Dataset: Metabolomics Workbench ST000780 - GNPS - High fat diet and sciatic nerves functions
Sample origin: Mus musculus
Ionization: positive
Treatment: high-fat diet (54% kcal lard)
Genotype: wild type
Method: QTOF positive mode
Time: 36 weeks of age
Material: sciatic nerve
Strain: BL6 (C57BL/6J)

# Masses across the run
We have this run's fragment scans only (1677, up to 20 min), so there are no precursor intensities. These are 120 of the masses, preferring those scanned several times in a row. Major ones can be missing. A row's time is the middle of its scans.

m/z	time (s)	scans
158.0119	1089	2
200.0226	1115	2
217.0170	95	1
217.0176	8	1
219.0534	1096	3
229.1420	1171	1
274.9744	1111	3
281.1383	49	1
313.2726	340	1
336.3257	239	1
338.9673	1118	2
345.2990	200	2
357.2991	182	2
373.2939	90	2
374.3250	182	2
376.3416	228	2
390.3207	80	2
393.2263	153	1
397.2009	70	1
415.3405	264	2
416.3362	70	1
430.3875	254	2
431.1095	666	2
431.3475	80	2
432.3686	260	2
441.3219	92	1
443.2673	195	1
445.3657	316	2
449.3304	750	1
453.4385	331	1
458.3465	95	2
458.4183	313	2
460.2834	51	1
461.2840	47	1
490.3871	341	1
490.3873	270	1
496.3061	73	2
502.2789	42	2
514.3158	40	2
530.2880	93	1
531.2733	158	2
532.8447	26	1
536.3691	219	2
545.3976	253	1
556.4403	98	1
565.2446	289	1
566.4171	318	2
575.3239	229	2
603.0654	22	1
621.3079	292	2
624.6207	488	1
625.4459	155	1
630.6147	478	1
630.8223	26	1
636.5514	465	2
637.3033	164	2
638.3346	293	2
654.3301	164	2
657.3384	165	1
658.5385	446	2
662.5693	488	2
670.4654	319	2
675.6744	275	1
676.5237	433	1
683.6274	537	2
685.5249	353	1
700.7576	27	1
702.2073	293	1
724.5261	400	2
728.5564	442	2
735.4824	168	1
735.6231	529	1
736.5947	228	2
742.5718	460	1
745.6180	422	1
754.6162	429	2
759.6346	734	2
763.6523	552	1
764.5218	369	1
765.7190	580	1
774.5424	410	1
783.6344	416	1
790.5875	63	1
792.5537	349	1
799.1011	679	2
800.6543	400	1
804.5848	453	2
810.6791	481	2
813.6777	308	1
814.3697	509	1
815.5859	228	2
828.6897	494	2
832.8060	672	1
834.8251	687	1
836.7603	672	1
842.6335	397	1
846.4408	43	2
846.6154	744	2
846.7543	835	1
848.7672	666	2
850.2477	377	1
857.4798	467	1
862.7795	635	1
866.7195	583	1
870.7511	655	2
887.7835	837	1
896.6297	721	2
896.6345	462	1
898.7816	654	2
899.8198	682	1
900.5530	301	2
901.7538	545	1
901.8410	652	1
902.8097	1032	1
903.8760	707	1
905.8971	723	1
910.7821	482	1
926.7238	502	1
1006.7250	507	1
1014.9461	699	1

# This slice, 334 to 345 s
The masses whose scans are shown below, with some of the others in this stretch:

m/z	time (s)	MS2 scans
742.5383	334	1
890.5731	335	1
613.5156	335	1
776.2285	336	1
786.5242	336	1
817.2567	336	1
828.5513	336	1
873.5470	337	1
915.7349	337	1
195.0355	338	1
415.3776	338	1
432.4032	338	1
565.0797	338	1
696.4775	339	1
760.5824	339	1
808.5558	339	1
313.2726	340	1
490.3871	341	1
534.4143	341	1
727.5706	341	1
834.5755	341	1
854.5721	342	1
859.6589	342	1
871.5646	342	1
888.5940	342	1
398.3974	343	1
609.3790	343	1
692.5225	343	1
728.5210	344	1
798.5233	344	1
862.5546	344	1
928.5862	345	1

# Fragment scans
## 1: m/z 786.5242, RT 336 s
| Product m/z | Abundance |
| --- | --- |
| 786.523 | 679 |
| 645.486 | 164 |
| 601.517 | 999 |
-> PS 36:3, C42H76NO10P, [M+H]+; phosphatidylserine by its class-specific fragments.
Annotated peaks:
786.523 C42H77NO10P+ (precursor)
645.486 C36H70O7P+

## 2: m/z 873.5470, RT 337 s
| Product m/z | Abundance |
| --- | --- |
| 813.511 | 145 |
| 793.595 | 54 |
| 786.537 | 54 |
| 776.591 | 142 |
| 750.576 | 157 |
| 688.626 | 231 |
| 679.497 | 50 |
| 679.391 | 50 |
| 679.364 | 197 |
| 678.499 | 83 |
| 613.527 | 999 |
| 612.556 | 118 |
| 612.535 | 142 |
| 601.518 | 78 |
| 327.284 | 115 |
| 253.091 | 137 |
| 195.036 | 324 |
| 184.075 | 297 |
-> Ion formula probably C46H82O13P+.

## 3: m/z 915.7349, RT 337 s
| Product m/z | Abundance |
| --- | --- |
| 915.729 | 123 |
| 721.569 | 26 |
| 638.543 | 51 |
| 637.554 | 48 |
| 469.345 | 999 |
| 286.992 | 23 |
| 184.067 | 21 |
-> Ion formula probably C58H100NaO6+. A better scan would help confirm this.
Ranked candidates for C29H50O3 [2M+Na]+:
Tocopherylquinone, CC1=C(C)C(=O)C(CCC(C)(O)CCCC(C)CCCC(C)CCCC(C)C)=C(C)C1=O: 0.26
other: 0.74

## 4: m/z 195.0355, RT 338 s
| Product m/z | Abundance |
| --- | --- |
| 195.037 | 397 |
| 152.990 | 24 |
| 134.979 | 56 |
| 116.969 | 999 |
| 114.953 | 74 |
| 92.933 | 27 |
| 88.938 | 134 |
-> Reads as inorganic or metal-containing ion.

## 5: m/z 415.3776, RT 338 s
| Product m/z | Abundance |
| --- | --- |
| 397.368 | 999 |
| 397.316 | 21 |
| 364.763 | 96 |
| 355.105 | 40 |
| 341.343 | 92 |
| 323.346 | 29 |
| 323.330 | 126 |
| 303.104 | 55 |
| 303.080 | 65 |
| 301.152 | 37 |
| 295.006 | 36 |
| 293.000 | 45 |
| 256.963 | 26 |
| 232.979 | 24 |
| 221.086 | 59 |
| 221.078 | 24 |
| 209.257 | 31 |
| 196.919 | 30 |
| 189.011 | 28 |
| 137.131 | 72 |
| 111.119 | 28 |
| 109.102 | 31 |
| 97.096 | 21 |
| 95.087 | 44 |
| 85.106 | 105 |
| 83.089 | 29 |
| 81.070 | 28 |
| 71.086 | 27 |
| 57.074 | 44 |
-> Tentatively the lipid MG 22:0 (C25H50O4, [M+H]+). A better scan would help confirm this.
Annotated peaks:
397.368 C25H49O3+
341.343 C22H45O2+
323.330 C22H43O+

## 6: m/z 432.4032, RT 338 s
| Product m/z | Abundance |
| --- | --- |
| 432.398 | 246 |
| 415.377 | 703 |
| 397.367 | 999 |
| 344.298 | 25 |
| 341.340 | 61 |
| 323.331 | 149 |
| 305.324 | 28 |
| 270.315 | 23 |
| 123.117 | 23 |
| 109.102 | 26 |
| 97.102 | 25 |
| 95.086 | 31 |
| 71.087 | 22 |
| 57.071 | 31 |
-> Elutes with scan 5, and the two masses fit one molecule, C25H50O4, as [M+H]+ there and [M+NH4]+ here. Tentatively the lipid MG 22:0 (C25H50O4, [M+NH4]+).
Annotated peaks:
415.377 C25H51O4+
397.367 C25H49O3+
341.340 C22H45O2+
323.331 C22H43O+

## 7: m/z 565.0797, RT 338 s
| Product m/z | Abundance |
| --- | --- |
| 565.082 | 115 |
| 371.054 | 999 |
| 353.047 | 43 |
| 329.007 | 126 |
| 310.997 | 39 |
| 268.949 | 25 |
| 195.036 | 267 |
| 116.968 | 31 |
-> Tentative formulas, best first: C27H22N2O8PS+, score 0.08.

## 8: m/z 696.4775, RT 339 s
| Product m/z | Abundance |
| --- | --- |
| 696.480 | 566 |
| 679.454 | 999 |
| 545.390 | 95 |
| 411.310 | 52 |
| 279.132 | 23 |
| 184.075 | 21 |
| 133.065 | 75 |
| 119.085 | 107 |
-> Precursor loses NH3 to 679.454. Tentative formulas, best first: C37H66N3O9+, score 0.42.

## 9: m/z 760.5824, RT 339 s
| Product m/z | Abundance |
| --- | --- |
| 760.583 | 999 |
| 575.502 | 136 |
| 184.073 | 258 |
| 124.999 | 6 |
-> C42H83NO8P+; most likely C42H82NO8P as [M+H]+. No structure assigned. Class: Glycerophospholipids.
Annotated peaks:
760.583 C42H83NO8P+ (precursor)
575.502 C37H67O4+
184.073 C5H15NO4P+

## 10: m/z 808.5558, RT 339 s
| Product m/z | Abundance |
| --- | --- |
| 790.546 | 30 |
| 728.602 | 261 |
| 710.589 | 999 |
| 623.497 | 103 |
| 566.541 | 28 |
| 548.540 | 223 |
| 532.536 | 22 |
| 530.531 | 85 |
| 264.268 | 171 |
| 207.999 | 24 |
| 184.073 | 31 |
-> The ion is C42H82NO11S+.

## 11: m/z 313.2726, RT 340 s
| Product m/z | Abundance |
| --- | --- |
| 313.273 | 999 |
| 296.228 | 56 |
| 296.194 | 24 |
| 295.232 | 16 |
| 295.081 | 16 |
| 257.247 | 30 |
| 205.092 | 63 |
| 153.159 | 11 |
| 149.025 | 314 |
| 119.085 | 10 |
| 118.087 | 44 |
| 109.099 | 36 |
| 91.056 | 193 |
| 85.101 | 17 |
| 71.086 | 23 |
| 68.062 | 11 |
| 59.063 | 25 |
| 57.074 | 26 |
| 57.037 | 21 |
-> Small ions: 85.101 C6H13+, 71.086 C5H11+.

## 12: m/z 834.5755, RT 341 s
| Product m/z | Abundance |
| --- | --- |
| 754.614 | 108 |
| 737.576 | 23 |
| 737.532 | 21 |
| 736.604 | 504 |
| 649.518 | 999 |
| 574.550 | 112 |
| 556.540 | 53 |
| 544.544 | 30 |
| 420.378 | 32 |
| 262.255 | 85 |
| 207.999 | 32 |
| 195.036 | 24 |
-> Ion formula probably C44H84NO11S+. A better scan would help confirm this.
Annotated peaks:
649.518 C43H69O4+
262.255 C18H32N+

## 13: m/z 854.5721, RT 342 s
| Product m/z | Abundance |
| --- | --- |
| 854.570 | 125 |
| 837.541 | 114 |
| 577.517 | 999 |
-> C43H85NO13P+; most likely C43H81O13P as [M+NH4]+. No structure assigned. Class: Glycerophospholipids.

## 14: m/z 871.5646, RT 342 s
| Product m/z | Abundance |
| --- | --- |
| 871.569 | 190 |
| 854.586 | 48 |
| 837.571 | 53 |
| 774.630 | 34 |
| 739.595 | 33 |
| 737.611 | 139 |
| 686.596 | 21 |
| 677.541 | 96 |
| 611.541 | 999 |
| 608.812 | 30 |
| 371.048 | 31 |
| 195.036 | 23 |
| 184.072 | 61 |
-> Likely the lipid PI O-38:5 (C47H83O12P, [M+H]+).
Annotated peaks:
871.569 C47H84O12P+ (precursor)
611.541 C41H71O3+

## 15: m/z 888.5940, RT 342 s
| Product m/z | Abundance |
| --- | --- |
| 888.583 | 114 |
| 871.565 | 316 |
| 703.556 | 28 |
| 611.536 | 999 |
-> Comes out with scan 14, and together they fit one molecule, C47H83O12P, as [M+H]+ there and [M+NH4]+ here. That would make the ion C47H87NO12P+.

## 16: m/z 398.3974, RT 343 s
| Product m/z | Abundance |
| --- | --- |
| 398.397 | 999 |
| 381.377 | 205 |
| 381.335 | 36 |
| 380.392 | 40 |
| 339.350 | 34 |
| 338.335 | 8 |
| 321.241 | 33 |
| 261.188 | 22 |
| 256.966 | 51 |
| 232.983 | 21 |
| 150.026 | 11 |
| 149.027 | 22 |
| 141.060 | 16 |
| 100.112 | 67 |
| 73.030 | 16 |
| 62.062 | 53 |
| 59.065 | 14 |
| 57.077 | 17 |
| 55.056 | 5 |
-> The ion is C25H52NO2+.
Annotated peaks:
398.397 C25H52NO2+ (precursor)
381.377 C25H49O2+
380.392 C25H50NO+
73.030 C3H5O2+

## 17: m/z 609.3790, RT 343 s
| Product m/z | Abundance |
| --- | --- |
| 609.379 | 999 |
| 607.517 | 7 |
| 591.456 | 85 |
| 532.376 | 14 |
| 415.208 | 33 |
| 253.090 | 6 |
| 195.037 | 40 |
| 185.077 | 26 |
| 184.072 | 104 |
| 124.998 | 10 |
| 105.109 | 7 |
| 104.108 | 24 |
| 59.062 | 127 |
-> Ion formula probably C36H54N2O4P+. Another ion of the same compound would help confirm this.

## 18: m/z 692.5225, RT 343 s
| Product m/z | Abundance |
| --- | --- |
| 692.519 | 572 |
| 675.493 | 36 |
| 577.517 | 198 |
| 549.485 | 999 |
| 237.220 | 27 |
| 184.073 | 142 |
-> C37H75NO8P+; most likely C37H71O8P as [M+NH4]+. No structure assigned. Class: Glycerophospholipids.
Ranked candidates for C37H71O8P [M+NH4]+:
CCCCCCCCC=CCCCCCCCC(=O)OC(COC(=O)CCCCCCCCCCCCC)COP(=O)(O)OCC: 0.18
CCCCCCC=CCCCCCCCC(=O)OC(COC(=O)CCCCCCCCCCCCCCC)COP(=O)(O)OCC: 0.15
CCCCCCCC=CCCCCCCCC(=O)OC(COC(=O)CCCCCCCCCCCCCC)COP(=O)(O)OCC: 0.08
CCCCCCCCC=CCCCCCCCCCC(=O)OC(COC(=O)CCCCCCCCCCC)COP(=O)(O)OCC: 0.04
CCCCCC=CCCCCCCCC(=O)OC(COC(=O)CCCCCCCCCCCCCCCC)COP(=O)(O)OCC: 0.04
other: 0.51
Annotated peaks:
692.519 C37H75NO8P+ (precursor)
549.485 C35H65O4+
184.073 C5H15NO4P+

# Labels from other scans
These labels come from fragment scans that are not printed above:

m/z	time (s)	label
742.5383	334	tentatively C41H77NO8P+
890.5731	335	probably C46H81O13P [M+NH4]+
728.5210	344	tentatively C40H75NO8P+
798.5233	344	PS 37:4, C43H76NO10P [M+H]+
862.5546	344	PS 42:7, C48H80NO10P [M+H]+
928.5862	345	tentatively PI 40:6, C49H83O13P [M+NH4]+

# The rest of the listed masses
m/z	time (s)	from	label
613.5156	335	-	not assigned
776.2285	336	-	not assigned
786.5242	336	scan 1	PS 36:3, C42H76NO10P [M+H]+
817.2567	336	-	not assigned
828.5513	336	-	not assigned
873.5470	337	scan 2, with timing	probably [M+H]+ of the molecule that gives 890.5731 (C46H81O13P)
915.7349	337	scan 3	tentatively C58H100NaO6+
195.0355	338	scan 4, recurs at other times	probably an inorganic or metal-containing ion (perhaps background, or a peak's tail)
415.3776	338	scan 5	tentatively MG 22:0, C25H50O4 [M+H]+
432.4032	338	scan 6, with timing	probably [M+NH4]+ of the molecule that gives 415.3776 (tentatively MG 22:0)
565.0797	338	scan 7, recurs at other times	not assigned (perhaps background, or a peak's tail)
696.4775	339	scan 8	not assigned
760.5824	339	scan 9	probably C42H82NO8P [M+H]+
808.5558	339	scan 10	probably C42H82NO11S+
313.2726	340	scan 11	not assigned
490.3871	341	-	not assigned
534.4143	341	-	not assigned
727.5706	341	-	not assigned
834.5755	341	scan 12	tentatively C44H84NO11S+
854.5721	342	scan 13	probably C43H81O13P [M+NH4]+
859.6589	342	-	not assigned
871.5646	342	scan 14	likely PI O-38:5, C47H83O12P [M+H]+
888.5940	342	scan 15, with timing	probably [M+NH4]+ of the molecule that gives 871.5646 (likely PI O-38:5)
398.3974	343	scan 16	C25H52NO2+
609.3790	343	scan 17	tentatively C36H54N2O4P+
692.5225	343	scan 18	probably C37H71O8P [M+NH4]+

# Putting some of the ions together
- At 335 s, 2 masses probably come from one molecule, C46H81O13P: 890.5731 [M+NH4]+ and 873.5470 [M+H]+.
- At 338 s, 2 masses probably come from one molecule, tentatively MG 22:0 (C25H50O4): 415.3776 [M+H]+ and 432.4032 [M+NH4]+.
- At 342 s, 2 masses probably come from one molecule, likely PI O-38:5 (C47H83O12P): 871.5646 [M+H]+ and 888.5940 [M+NH4]+.